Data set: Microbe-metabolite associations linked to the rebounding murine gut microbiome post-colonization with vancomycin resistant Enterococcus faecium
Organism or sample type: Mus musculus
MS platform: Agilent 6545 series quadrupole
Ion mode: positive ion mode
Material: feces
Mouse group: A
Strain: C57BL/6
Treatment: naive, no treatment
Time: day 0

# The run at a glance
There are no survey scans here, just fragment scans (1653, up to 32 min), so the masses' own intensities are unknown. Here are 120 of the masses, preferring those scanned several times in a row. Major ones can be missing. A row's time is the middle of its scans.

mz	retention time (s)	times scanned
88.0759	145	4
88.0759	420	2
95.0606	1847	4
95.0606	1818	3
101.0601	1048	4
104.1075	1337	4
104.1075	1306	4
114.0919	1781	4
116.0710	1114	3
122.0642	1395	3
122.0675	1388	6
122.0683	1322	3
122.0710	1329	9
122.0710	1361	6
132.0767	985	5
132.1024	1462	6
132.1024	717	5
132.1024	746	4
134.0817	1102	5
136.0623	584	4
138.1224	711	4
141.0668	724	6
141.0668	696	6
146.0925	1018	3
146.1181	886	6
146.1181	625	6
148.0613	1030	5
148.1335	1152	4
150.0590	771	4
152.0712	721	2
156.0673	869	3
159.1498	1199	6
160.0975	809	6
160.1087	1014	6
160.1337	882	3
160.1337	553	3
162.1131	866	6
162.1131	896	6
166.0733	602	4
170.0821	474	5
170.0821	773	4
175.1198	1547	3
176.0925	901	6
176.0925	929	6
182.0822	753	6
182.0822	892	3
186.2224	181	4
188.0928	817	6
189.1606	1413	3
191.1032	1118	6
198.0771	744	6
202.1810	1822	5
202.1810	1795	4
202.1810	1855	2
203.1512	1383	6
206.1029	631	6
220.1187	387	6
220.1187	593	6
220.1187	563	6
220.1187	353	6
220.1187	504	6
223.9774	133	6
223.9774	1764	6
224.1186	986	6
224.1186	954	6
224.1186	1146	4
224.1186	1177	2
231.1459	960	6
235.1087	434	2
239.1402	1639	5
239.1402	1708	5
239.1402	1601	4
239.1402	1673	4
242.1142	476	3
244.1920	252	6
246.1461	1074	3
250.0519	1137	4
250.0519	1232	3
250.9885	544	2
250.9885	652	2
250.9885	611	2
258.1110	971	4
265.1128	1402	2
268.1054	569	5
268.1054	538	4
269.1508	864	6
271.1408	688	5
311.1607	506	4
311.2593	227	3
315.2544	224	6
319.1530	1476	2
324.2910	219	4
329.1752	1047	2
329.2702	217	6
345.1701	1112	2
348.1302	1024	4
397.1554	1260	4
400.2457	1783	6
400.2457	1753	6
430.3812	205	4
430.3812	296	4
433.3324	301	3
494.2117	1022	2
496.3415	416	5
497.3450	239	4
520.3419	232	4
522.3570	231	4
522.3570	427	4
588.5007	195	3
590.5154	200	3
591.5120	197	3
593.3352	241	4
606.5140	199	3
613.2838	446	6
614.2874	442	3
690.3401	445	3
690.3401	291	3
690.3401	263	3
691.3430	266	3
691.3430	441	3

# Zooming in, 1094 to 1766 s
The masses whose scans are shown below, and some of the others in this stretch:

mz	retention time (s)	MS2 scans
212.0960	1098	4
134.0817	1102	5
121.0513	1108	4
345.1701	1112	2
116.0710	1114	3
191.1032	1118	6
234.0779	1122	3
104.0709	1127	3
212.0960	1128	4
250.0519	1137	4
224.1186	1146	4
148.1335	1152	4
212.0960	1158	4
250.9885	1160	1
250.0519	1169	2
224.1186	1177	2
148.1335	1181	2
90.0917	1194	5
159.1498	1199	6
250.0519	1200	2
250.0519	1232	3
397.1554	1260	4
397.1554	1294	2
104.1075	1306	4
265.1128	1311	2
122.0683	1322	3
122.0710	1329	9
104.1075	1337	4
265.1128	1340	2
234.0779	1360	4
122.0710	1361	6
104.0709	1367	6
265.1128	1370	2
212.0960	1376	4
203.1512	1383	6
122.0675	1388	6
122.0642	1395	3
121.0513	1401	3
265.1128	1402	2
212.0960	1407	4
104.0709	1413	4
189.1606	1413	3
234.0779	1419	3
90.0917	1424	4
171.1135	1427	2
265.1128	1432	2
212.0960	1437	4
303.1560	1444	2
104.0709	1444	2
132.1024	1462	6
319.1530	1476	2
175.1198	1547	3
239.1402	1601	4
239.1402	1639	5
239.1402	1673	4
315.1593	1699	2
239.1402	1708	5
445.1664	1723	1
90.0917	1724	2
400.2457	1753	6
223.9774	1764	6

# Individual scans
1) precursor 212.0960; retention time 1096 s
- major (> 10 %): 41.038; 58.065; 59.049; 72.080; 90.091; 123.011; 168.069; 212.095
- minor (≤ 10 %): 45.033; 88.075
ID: Ion formula C7H18NO4S+; adduct and structure open. Likely class: Organic sulfonic acids and derivatives.
Peak assignments: 41.038 = C3H5+ | 45.033 = C2H5O+ | 58.065 = C3H8N+ | 59.049 = C3H7O+ | 72.080 = C4H10N+ | 88.075 = C4H10NO+ | 90.091 = C4H12NO+ | 123.011 = C3H7O3S+ (loss of C4H11NO) | 168.069 = C5H14NO3S+ (loss of C2H4O) | 212.095 = C7H18NO4S+ precursor

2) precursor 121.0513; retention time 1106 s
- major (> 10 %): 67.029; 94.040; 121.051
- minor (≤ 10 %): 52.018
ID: Likely Purine, c1ncc2nc[nH]c2n1 (C5H4N4, [M+H]+).
Peak assignments: 52.018 = C3H2N+ (loss of C2H3N3) | 67.029 = C3H3N2+ (loss of C2H2N2) | 94.040 = C4H4N3+ (loss of HCN) | 121.051 = C5H5N4+ precursor
Structure candidates for C5H4N4 [M+H]+, most likely first: Purine, c1ncc2nc[nH]c2n1 86% | none of these 14%

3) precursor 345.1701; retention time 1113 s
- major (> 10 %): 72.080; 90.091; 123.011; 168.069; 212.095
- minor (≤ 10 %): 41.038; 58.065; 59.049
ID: Low-mass fragments fit 90.091 C4H12NO+, 72.080 C4H10N+, 59.049 C3H7O+, 58.065 C3H8N+.

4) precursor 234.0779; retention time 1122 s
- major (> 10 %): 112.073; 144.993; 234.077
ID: Ion C7H17NNaO4S+, likely [M+Na]+ of C7H17NO4S; structure open. Likely class: Organic sulfonic acids and derivatives.
Peak assignments: 112.073 = C4H11NNaO+ | 144.993 = C3H6NaO3S+ (loss of C4H11NO) | 234.077 = C7H17NNaO4S+ precursor
Structure candidates for C7H17NO4S [M+Na]+, most likely first: C[N+](C)(CCO)CCCS(=O)(=O)[O-] 22% | none of these 78%

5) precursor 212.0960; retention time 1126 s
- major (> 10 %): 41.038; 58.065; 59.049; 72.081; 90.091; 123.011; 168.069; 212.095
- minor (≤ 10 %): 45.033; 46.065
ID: Ion formula C7H18NO4S+; adduct and structure open.
Peak assignments: 41.038 = C3H5+ | 45.033 = C2H5O+ | 46.065 = C2H8N+ | 58.065 = C3H8N+ | 59.049 = C3H7O+ | 72.081 = C4H10N+ | 90.091 = C4H12NO+ | 123.011 = C3H7O3S+ (loss of C4H11NO) | 168.069 = C5H14NO3S+ (loss of C2H4O) | 212.095 = C7H18NO4S+ precursor

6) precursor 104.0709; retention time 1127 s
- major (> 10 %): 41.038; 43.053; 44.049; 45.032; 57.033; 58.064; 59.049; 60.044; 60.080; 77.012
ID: Likely 3-aminoisobutanoic acid, CC(CN)C(=O)O or a close isomer (C4H9NO2, [M+H]+). Likely class: Carboxylic acids and derivatives.
Peak assignments: 41.038 = C3H5+ (loss of CH5NO2) | 43.053 = C3H7+ (loss of CH3NO2) | 44.049 = C2H6N+ (loss of C2H4O2) | 57.033 = C3H5O+ (loss of CH5NO) | 59.049 = C3H7O+ (loss of CH3NO) | 60.044 = C2H6NO+ (loss of C2H4O) | 60.080 = C3H10N+ (loss of CO2)
Structure candidates for C4H9NO2 [M+H]+, most likely first: 3-aminoisobutanoic acid, CC(CN)C(=O)O 42% | none of these 58%

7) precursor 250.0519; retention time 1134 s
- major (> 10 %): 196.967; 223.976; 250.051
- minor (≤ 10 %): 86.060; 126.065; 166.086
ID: Ion formula C7H17KNO4S+; adduct and structure open. Another ion of the same compound would help confirm this. Much of the strong signal is not assigned to this ion.

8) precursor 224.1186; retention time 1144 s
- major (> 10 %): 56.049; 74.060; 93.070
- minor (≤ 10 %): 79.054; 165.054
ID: Low-mass fragments fit 93.070 C7H9+, 56.049 C3H6N+.

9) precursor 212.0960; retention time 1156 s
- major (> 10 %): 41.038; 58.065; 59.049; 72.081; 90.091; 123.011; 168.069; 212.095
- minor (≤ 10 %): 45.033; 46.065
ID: Ion formula C7H18NO4S+; adduct and structure open. Likely class: Organic sulfonic acids and derivatives.
Peak assignments: 41.038 = C3H5+ | 45.033 = C2H5O+ | 46.065 = C2H8N+ | 58.065 = C3H8N+ | 59.049 = C3H7O+ | 72.081 = C4H10N+ | 90.091 = C4H12NO+ | 123.011 = C3H7O3S+ (loss of C4H11NO) | 168.069 = C5H14NO3S+ (loss of C2H4O) | 212.095 = C7H18NO4S+ precursor

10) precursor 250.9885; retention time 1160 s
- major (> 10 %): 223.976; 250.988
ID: Reads as inorganic or metal-containing ion.

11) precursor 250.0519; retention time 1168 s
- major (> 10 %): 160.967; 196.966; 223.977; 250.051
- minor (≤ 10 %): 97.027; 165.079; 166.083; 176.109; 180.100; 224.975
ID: Reads as inorganic or metal-containing ion. A better scan would help confirm this.

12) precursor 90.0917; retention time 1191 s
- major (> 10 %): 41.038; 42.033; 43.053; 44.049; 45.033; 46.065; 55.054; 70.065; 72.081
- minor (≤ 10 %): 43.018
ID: Ion formula C4H12NO+; adduct and structure open. Possibly formed in the source.
Peak assignments: 41.038 = C3H5+ | 42.033 = C2H4N+ | 43.018 = C2H3O+ | 43.053 = C3H7+ (loss of CH5NO) | 44.049 = C2H6N+ (loss of C2H6O) | 45.033 = C2H5O+ (loss of C2H7N) | 46.065 = C2H8N+ (loss of C2H4O) | 55.054 = C4H7+ (loss of H2O + NH3) | 72.081 = C4H10N+ (loss of H2O)

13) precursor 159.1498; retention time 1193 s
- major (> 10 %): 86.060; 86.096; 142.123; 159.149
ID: Level 2: C3:0 Cadaverine | C8H18N2O | [M+H]+ | CCC(=O)NCCCCCN.
Peak assignments: 86.060 = C4H8NO+ (loss of C4H11N) | 86.096 = C5H12N+ (loss of C3H7NO) | 142.123 = C8H16NO+ (loss of NH3) | 159.149 = C8H19N2O+ precursor

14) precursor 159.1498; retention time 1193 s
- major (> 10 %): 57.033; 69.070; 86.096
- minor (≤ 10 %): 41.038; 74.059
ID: Ion C8H19N2O+, likely [M+H]+ of C8H18N2O; structure open. Likely class: Carboxylic acids and derivatives.
Peak assignments: 41.038 = C3H5+ | 57.033 = C3H5O+ | 69.070 = C5H9+ (loss of C3H10N2O) | 86.096 = C5H12N+ (loss of C3H7NO)

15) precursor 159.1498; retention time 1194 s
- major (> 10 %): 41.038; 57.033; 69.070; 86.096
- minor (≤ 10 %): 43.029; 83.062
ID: Ion C8H19N2O+, likely [M+H]+ of C8H18N2O; structure open.
Peak assignments: 41.038 = C3H5+ | 57.033 = C3H5O+ | 69.070 = C5H9+ (loss of C3H10N2O) | 86.096 = C5H12N+ (loss of C3H7NO)
Structure candidates for C8H18N2O [M+H]+, most likely first: C3:0 Cadaverine, CCC(=O)NCCCCCN 23% | none of these 77%

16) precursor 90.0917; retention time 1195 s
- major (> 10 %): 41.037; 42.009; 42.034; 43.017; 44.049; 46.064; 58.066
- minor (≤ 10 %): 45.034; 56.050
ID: Ion C4H12NO+, likely [M+H]+ of C4H11NO; structure open. Likely class: Organonitrogen compounds.
Peak assignments: 42.034 = C2H4N+ | 43.017 = C2H3O+ | 44.049 = C2H6N+ (loss of C2H6O) | 45.034 = C2H5O+ (loss of C2H7N) | 46.064 = C2H8N+ (loss of C2H4O) | 56.050 = C3H6N+
Structure candidates for C4H11NO [M+H]+, most likely first: Dimethylethanolamine, CN(C)CCO 35% | none of these 65%

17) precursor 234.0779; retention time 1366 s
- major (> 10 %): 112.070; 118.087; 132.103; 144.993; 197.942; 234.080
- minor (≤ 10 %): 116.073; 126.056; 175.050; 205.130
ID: Tentatively C[N+](C)(CCO)CCCS(=O)(=O)[O-] (C7H17NO4S, [M+Na]+). Likely class: Organic sulfonic acids and derivatives. A better scan would help confirm this.
Peak assignments: 118.087 = C5H12NO2+ | 144.993 = C3H6NaO3S+ (loss of C4H11NO)
Structure candidates for C7H17NO4S [M+Na]+, most likely first: C[N+](C)(CCO)CCCS(=O)(=O)[O-] 57% | none of these 43%

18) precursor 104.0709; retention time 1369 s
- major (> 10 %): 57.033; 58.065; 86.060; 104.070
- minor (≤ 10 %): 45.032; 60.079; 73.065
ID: [M+H]+ of C4H9NO2; a weak lead is 3-aminoisobutanoic acid, CC(CN)C(=O)O or something close to it.
Peak assignments: 57.033 = C3H5O+ (loss of CH5NO) | 58.065 = C3H8N+ (loss of CH2O2) | 86.060 = C4H8NO+ (loss of H2O) | 104.070 = C4H10NO2+ precursor
Structure candidates for C4H9NO2 [M+H]+, most likely first: 3-aminoisobutanoic acid, CC(CN)C(=O)O 39% | none of these 61%

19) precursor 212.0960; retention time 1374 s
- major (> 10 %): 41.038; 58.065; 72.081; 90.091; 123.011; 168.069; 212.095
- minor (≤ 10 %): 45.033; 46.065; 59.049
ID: Ion formula C7H18NO4S+; adduct and structure open. Likely class: Organic sulfonic acids and derivatives.
Peak assignments: 41.038 = C3H5+ | 45.033 = C2H5O+ | 46.065 = C2H8N+ | 58.065 = C3H8N+ | 59.049 = C3H7O+ | 72.081 = C4H10N+ | 90.091 = C4H12NO+ | 123.011 = C3H7O3S+ (loss of C4H11NO) | 168.069 = C5H14NO3S+ (loss of C2H4O) | 212.095 = C7H18NO4S+ precursor

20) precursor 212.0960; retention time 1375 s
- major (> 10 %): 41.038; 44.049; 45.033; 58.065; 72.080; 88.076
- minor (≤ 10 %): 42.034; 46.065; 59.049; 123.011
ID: Likely C[N+](C)(CCO)CCCS(=O)(=O)[O-] (C7H18NO4S, [M]+). Likely class: Organic sulfonic acids and derivatives.
Peak assignments: 41.038 = C3H5+ | 42.034 = C2H4N+ | 44.049 = C2H6N+ | 45.033 = C2H5O+ | 46.065 = C2H8N+ | 58.065 = C3H8N+ dimethyliminium | 59.049 = C3H7O+ | 72.080 = C4H10N+ | 88.076 = C4H10NO+ | 123.011 = C3H7O3S+ (loss of C4H11NO)
Structure candidates for C7H17NO4S [M]+, most likely first: C[N+](C)(CCO)CCCS(=O)(=O)[O-] 81% | none of these 19%

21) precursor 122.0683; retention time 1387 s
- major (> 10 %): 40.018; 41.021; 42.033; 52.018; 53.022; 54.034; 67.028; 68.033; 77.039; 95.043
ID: Low-mass fragments fit 54.034 C3H4N+, 42.033 C2H4N+, 40.018 C2H2N+.

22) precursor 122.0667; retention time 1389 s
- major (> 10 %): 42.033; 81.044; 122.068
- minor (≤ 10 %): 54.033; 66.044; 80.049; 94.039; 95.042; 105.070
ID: Low-mass fragments fit 42.033 C2H4N+.

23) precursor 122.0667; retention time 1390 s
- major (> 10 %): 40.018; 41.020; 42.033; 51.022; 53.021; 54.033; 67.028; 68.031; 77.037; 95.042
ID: Low-mass fragments fit 42.033 C2H4N+.

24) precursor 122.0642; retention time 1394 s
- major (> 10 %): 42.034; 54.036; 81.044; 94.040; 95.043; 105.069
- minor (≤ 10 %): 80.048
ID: Not annotated.

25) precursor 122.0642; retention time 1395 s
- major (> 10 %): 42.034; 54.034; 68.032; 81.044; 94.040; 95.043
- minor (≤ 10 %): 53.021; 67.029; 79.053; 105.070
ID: Neutral losses: 3 H2O to 68.032.

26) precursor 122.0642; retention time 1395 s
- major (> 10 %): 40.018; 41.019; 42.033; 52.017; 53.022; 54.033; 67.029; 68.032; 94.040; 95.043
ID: Neutral losses: 3 H2O to 68.032.

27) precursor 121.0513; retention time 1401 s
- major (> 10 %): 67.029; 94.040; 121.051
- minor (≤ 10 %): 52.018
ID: Likely Purine, c1ncc2nc[nH]c2n1 (C5H4N4, [M+H]+).
Peak assignments: 52.018 = C3H2N+ (loss of C2H3N3) | 67.029 = C3H3N2+ (loss of C2H2N2) | 94.040 = C4H4N3+ (loss of HCN) | 121.051 = C5H5N4+ precursor
Structure candidates for C5H4N4 [M+H]+, most likely first: Purine, c1ncc2nc[nH]c2n1 86% | none of these 14%

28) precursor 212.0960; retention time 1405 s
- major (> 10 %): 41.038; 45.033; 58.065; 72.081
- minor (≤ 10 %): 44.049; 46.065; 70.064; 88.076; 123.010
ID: Likely C[N+](C)(CCO)CCCS(=O)(=O)[O-] (C7H18NO4S, [M]+). Likely class: Organic sulfonic acids and derivatives.
Peak assignments: 41.038 = C3H5+ | 44.049 = C2H6N+ | 45.033 = C2H5O+ | 46.065 = C2H8N+ | 58.065 = C3H8N+ dimethyliminium | 70.064 = C4H8N+ | 72.081 = C4H10N+ | 88.076 = C4H10NO+ | 123.010 = C3H7O3S+ (loss of C4H11NO)
Structure candidates for C7H17NO4S [M]+, most likely first: C[N+](C)(CCO)CCCS(=O)(=O)[O-] 81% | none of these 19%

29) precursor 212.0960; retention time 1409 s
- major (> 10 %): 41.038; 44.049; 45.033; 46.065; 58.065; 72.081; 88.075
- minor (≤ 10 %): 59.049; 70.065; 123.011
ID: Likely C[N+](C)(CCO)CCCS(=O)(=O)[O-] (C7H18NO4S, [M]+). Likely class: Organic sulfonic acids and derivatives.
Peak assignments: 41.038 = C3H5+ | 44.049 = C2H6N+ | 45.033 = C2H5O+ | 46.065 = C2H8N+ | 58.065 = C3H8N+ dimethyliminium | 59.049 = C3H7O+ | 70.065 = C4H8N+ | 72.081 = C4H10N+ | 88.075 = C4H10NO+ | 123.011 = C3H7O3S+ (loss of C4H11NO)
Structure candidates for C7H17NO4S [M]+, most likely first: C[N+](C)(CCO)CCCS(=O)(=O)[O-] 81% | none of these 19%

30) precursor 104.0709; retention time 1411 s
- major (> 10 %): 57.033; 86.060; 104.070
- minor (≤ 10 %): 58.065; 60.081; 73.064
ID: [M+H]+ of C4H9NO2; a weak lead is 3-aminoisobutanoic acid, CC(CN)C(=O)O or something close to it.
Peak assignments: 57.033 = C3H5O+ (loss of CH5NO) | 58.065 = C3H8N+ (loss of CH2O2) | 60.081 = C3H10N+ (loss of CO2) | 86.060 = C4H8NO+ (loss of H2O) | 104.070 = C4H10NO2+ precursor
Structure candidates for C4H9NO2 [M+H]+, most likely first: 3-aminoisobutanoic acid, CC(CN)C(=O)O 40% | none of these 60%

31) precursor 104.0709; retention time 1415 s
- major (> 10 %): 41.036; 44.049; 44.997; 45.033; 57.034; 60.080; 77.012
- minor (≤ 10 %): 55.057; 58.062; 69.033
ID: Likely 3-aminoisobutanoic acid, CC(CN)C(=O)O or a close isomer (C4H9NO2, [M+H]+). Likely class: Carboxylic acids and derivatives.
Peak assignments: 44.049 = C2H6N+ (loss of C2H4O2) | 44.997 = CHO2+ (loss of C3H9N) | 45.033 = C2H5O+ (loss of C2H5NO) | 57.034 = C3H5O+ (loss of CH5NO) | 60.080 = C3H10N+ (loss of CO2) | 69.033 = C4H5O+ (loss of H2O + NH3)
Structure candidates for C4H9NO2 [M+H]+, most likely first: 3-aminoisobutanoic acid, CC(CN)C(=O)O 45% | none of these 55%

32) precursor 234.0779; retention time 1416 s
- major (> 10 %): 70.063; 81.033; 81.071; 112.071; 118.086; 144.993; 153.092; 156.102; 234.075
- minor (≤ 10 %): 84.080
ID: Ion C7H17NNaO4S+, likely [M+Na]+ of C7H17NO4S; structure open. Likely class: Organic sulfonic acids and derivatives. A better scan would help confirm this.
Peak assignments: 81.033 = C5H5O+ | 81.071 = C6H9+ | 84.080 = C5H10N+ | 118.086 = C5H12NO2+ | 144.993 = C3H6NaO3S+ (loss of C4H11NO) | 234.075 = C7H17NNaO4S+ precursor
Structure candidates for C7H17NO4S [M+Na]+, most likely first: C[N+](C)(CCO)CCCS(=O)(=O)[O-] 36% | CCN(CCO)CCCS(=O)(=O)O (in silico) 4% | none of these 60%

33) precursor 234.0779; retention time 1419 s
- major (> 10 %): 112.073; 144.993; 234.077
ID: Ion C7H17NNaO4S+, likely [M+Na]+ of C7H17NO4S; structure open.
Peak assignments: 112.073 = C4H11NNaO+ | 144.993 = C3H6NaO3S+ (loss of C4H11NO) | 234.077 = C7H17NNaO4S+ precursor
Structure candidates for C7H17NO4S [M+Na]+, most likely first: C[N+](C)(CCO)CCCS(=O)(=O)[O-] 50% | none of these 50%

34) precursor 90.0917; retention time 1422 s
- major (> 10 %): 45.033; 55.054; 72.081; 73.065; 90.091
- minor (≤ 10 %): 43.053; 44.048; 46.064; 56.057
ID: Tentatively Dimethylethanolamine, CN(C)CCO (C4H11NO, [M+H]+).
Peak assignments: 45.033 = C2H5O+ (loss of C2H7N) | 55.054 = C4H7+ (loss of H2O + NH3) | 72.081 = C4H10N+ (loss of H2O) | 73.065 = C4H9O+ (loss of NH3) | 90.091 = C4H12NO+ precursor
Structure candidates for C4H11NO [M+H]+, most likely first: Dimethylethanolamine, CN(C)CCO 54% | 3-aminobutan-2-ol, CC(N)C(C)O 15% | none of these 31%

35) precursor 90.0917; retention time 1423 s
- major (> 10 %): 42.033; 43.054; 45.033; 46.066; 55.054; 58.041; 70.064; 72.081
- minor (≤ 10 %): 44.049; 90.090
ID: Tentatively Dimethylethanolamine, CN(C)CCO (C4H11NO, [M+H]+).
Peak assignments: 42.033 = C2H4N+ | 43.054 = C3H7+ (loss of CH5NO) | 44.049 = C2H6N+ (loss of C2H6O) | 45.033 = C2H5O+ (loss of C2H7N) | 46.066 = C2H8N+ (loss of C2H4O) | 55.054 = C4H7+ (loss of H2O + NH3) | 72.081 = C4H10N+ (loss of H2O)
Structure candidates for C4H11NO [M+H]+, most likely first: Dimethylethanolamine, CN(C)CCO 57% | 3-aminobutan-2-ol, CC(N)C(C)O 15% | none of these 28%

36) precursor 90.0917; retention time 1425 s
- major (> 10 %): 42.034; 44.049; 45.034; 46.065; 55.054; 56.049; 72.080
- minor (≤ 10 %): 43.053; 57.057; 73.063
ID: Tentatively Dimethylethanolamine, CN(C)CCO (C4H11NO, [M+H]+).
Peak assignments: 42.034 = C2H4N+ | 44.049 = C2H6N+ (loss of C2H6O) | 45.034 = C2H5O+ (loss of C2H7N) | 46.065 = C2H8N+ (loss of C2H4O) | 55.054 = C4H7+ (loss of H2O + NH3) | 56.049 = C3H6N+ | 72.080 = C4H10N+ (loss of H2O)
Structure candidates for C4H11NO [M+H]+, most likely first: Dimethylethanolamine, CN(C)CCO 57% | 3-aminobutan-2-ol, CC(N)C(C)O 15% | none of these 28%

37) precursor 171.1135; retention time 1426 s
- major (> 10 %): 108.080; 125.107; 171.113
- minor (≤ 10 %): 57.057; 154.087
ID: Ion C8H15N2O2+, likely [M+H]+ of C8H14N2O2; structure open. Likely class: Carboxylic acids and derivatives.
Peak assignments: 108.080 = C7H10N+ (loss of CH5NO2) | 125.107 = C7H13N2+ (loss of CH2O2) | 154.087 = C8H12NO2+ (loss of NH3) | 171.113 = C8H15N2O2+ precursor

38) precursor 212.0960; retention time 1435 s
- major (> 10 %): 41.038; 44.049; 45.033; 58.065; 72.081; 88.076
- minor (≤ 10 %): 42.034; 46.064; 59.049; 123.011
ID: Likely C[N+](C)(CCO)CCCS(=O)(=O)[O-] (C7H18NO4S, [M]+). Likely class: Organic sulfonic acids and derivatives.
Peak assignments: 41.038 = C3H5+ | 42.034 = C2H4N+ | 44.049 = C2H6N+ | 45.033 = C2H5O+ | 46.064 = C2H8N+ | 58.065 = C3H8N+ dimethyliminium | 59.049 = C3H7O+ | 72.081 = C4H10N+ | 88.076 = C4H10NO+ | 123.011 = C3H7O3S+ (loss of C4H11NO)
Structure candidates for C7H17NO4S [M]+, most likely first: C[N+](C)(CCO)CCCS(=O)(=O)[O-] 81% | none of these 19%

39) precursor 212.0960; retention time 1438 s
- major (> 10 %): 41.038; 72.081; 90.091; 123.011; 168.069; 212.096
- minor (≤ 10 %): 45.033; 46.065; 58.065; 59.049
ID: Ion formula C7H18NO4S+; adduct and structure open. Likely class: Organic sulfonic acids and derivatives.
Peak assignments: 41.038 = C3H5+ | 45.033 = C2H5O+ | 46.065 = C2H8N+ | 58.065 = C3H8N+ | 59.049 = C3H7O+ | 72.081 = C4H10N+ | 90.091 = C4H12NO+ | 123.011 = C3H7O3S+ (loss of C4H11NO) | 168.069 = C5H14NO3S+ (loss of C2H4O) | 212.096 = C7H18NO4S+ precursor

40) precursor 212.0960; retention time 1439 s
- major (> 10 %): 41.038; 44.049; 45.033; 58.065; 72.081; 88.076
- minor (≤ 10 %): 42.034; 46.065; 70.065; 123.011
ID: Likely C[N+](C)(CCO)CCCS(=O)(=O)[O-] (C7H18NO4S, [M]+).
Peak assignments: 41.038 = C3H5+ | 42.034 = C2H4N+ | 44.049 = C2H6N+ | 45.033 = C2H5O+ | 46.065 = C2H8N+ | 58.065 = C3H8N+ dimethyliminium | 70.065 = C4H8N+ | 72.081 = C4H10N+ | 88.076 = C4H10NO+ | 123.011 = C3H7O3S+ (loss of C4H11NO)
Structure candidates for C7H17NO4S [M]+, most likely first: C[N+](C)(CCO)CCCS(=O)(=O)[O-] 81% | none of these 19%

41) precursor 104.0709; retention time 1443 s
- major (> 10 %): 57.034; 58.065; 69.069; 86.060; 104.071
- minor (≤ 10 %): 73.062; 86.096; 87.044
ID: [M+H]+ of C4H9NO2; a weak lead is 3-aminoisobutanoic acid, CC(CN)C(=O)O or something close to it.
Peak assignments: 57.034 = C3H5O+ (loss of CH5NO) | 58.065 = C3H8N+ (loss of CH2O2) | 86.060 = C4H8NO+ (loss of H2O) | 87.044 = C4H7O2+ (loss of NH3) | 104.071 = C4H10NO2+ precursor
Structure candidates for C4H9NO2 [M+H]+, most likely first: 3-aminoisobutanoic acid, CC(CN)C(=O)O 39% | none of these 61%

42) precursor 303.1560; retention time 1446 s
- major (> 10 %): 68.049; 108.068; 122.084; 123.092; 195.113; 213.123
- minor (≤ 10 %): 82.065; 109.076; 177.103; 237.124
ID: Tentative composition C13H23N2O6+.
Peak assignments: 68.049 = C4H6N+ | 82.065 = C5H8N+ | 108.068 = C6H8N2+• | 109.076 = C6H9N2+ | 122.084 = C7H10N2+• | 123.092 = C7H11N2+ | 195.113 = C10H15N2O2+ | 213.123 = C10H17N2O3+ (loss of C3H6O3)
Structure candidates for C13H22N2O6 [M+H]+, most likely first: CC(c1cnc(CC(O)C(O)CO)cn1)C(O)C(O)CO 21% | CC(C(O)CO)C(O)c1cnc(CC(O)C(O)CO)cn1 7% | CC(Cc1cnc(C(O)C(O)C(O)CO)cn1)C(O)CO 6% | none of these 66%

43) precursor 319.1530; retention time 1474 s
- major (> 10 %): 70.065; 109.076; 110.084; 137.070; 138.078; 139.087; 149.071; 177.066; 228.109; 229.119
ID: Low-mass fragments fit 139.087 C7H11N2O+, 109.076 C6H9N2+, 70.065 C4H8N+. Often a marker: 70.065 (proline immonium); isomers are possible.

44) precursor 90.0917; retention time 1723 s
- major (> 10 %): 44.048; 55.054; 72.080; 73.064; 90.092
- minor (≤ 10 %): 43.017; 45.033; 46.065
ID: Tentatively Dimethylethanolamine, CN(C)CCO (C4H11NO, [M+H]+).
Peak assignments: 45.033 = C2H5O+ (loss of C2H7N) | 46.065 = C2H8N+ (loss of C2H4O) | 55.054 = C4H7+ (loss of H2O + NH3) | 72.080 = C4H10N+ (loss of H2O) | 73.064 = C4H9O+ (loss of NH3) | 90.092 = C4H12NO+ precursor
Structure candidates for C4H11NO [M+H]+, most likely first: Dimethylethanolamine, CN(C)CCO 54% | 3-aminobutan-2-ol, CC(N)C(C)O 15% | none of these 31%

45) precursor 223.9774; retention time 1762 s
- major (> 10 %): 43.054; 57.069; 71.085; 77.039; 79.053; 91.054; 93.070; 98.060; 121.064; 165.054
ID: Not annotated.

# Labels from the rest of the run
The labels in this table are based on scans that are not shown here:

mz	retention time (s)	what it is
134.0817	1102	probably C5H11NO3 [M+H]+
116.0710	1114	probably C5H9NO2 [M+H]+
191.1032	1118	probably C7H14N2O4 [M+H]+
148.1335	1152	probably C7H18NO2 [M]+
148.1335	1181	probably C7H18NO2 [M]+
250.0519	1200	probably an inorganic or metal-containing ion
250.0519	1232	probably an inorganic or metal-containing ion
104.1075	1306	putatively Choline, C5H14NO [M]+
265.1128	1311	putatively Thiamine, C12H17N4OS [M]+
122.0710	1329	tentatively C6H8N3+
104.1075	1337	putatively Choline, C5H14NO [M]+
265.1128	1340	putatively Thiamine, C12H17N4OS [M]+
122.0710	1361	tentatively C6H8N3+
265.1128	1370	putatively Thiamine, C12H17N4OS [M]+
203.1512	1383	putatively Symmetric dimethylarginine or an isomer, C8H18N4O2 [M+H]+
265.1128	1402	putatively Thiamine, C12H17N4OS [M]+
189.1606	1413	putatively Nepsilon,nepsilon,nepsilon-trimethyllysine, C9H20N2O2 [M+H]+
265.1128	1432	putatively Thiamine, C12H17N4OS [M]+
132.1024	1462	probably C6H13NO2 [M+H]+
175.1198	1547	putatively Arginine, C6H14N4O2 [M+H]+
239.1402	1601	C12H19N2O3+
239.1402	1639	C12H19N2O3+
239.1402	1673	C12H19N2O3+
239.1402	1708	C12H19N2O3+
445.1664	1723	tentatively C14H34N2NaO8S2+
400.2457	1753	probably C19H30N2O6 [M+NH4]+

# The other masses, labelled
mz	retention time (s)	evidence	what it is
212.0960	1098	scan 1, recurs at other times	C7H18NO4S+ (perhaps background, or a peak's tail)
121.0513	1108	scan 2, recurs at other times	likely Purine, C5H4N4 [M+H]+ (perhaps background, or a peak's tail)
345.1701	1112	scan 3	unknown
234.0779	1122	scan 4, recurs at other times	probably C7H17NO4S [M+Na]+ (perhaps background, or a peak's tail)
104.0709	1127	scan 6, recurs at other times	likely 3-aminoisobutanoic acid or an isomer, C4H9NO2 [M+H]+ (perhaps background, or a peak's tail)
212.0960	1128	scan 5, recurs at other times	C7H18NO4S+ (perhaps background, or a peak's tail)
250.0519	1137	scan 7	probably C7H17KNO4S+ (the spectrum may be mixed)
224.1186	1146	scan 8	unknown
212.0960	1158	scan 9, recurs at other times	C7H18NO4S+ (perhaps background, or a peak's tail)
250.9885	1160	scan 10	probably an inorganic or metal-containing ion
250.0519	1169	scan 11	probably an inorganic or metal-containing ion
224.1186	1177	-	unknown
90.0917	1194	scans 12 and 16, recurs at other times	probably C4H11NO [M+H]+ (perhaps background, or a peak's tail)
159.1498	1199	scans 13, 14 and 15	putatively C3:0 Cadaverine, C8H18N2O [M+H]+
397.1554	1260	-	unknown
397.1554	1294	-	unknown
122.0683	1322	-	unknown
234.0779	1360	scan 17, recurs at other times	tentatively C[N+](C)(CCO)CCCS(=O)(=O)[O-], C7H17NO4S [M+Na]+, usually a lab contaminant (perhaps background, or a peak's tail)
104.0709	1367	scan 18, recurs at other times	tentatively 3-aminoisobutanoic acid or an isomer, C4H9NO2 [M+H]+ (perhaps background, or a peak's tail)
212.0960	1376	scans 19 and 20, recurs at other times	likely C[N+](C)(CCO)CCCS(=O)(=O)[O-], C7H18NO4S [M]+, usually a lab contaminant (perhaps background, or a peak's tail)
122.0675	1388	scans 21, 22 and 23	unknown
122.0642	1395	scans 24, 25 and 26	unknown
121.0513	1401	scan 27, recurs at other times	likely Purine, C5H4N4 [M+H]+ (perhaps background, or a peak's tail)
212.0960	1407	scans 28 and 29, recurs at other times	likely C[N+](C)(CCO)CCCS(=O)(=O)[O-], C7H18NO4S [M]+, usually a lab contaminant (perhaps background, or a peak's tail)
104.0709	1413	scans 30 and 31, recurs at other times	likely 3-aminoisobutanoic acid or an isomer, C4H9NO2 [M+H]+ (perhaps background, or a peak's tail)
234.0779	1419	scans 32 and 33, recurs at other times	probably C7H17NO4S [M+Na]+ (perhaps background, or a peak's tail)
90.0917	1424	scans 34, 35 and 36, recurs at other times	tentatively Dimethylethanolamine, C4H11NO [M+H]+ (perhaps background, or a peak's tail)
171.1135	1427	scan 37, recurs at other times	probably C8H14N2O2 [M+H]+ (perhaps background, or a peak's tail)
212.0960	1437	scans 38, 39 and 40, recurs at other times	likely C[N+](C)(CCO)CCCS(=O)(=O)[O-], C7H18NO4S [M]+, usually a lab contaminant (perhaps background, or a peak's tail)
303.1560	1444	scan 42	tentatively C13H23N2O6+
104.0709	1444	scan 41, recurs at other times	tentatively 3-aminoisobutanoic acid or an isomer, C4H9NO2 [M+H]+ (perhaps background, or a peak's tail)
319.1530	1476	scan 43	unknown
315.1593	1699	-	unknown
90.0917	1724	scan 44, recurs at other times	tentatively Dimethylethanolamine, C4H11NO [M+H]+ (perhaps background, or a peak's tail)
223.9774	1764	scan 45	unknown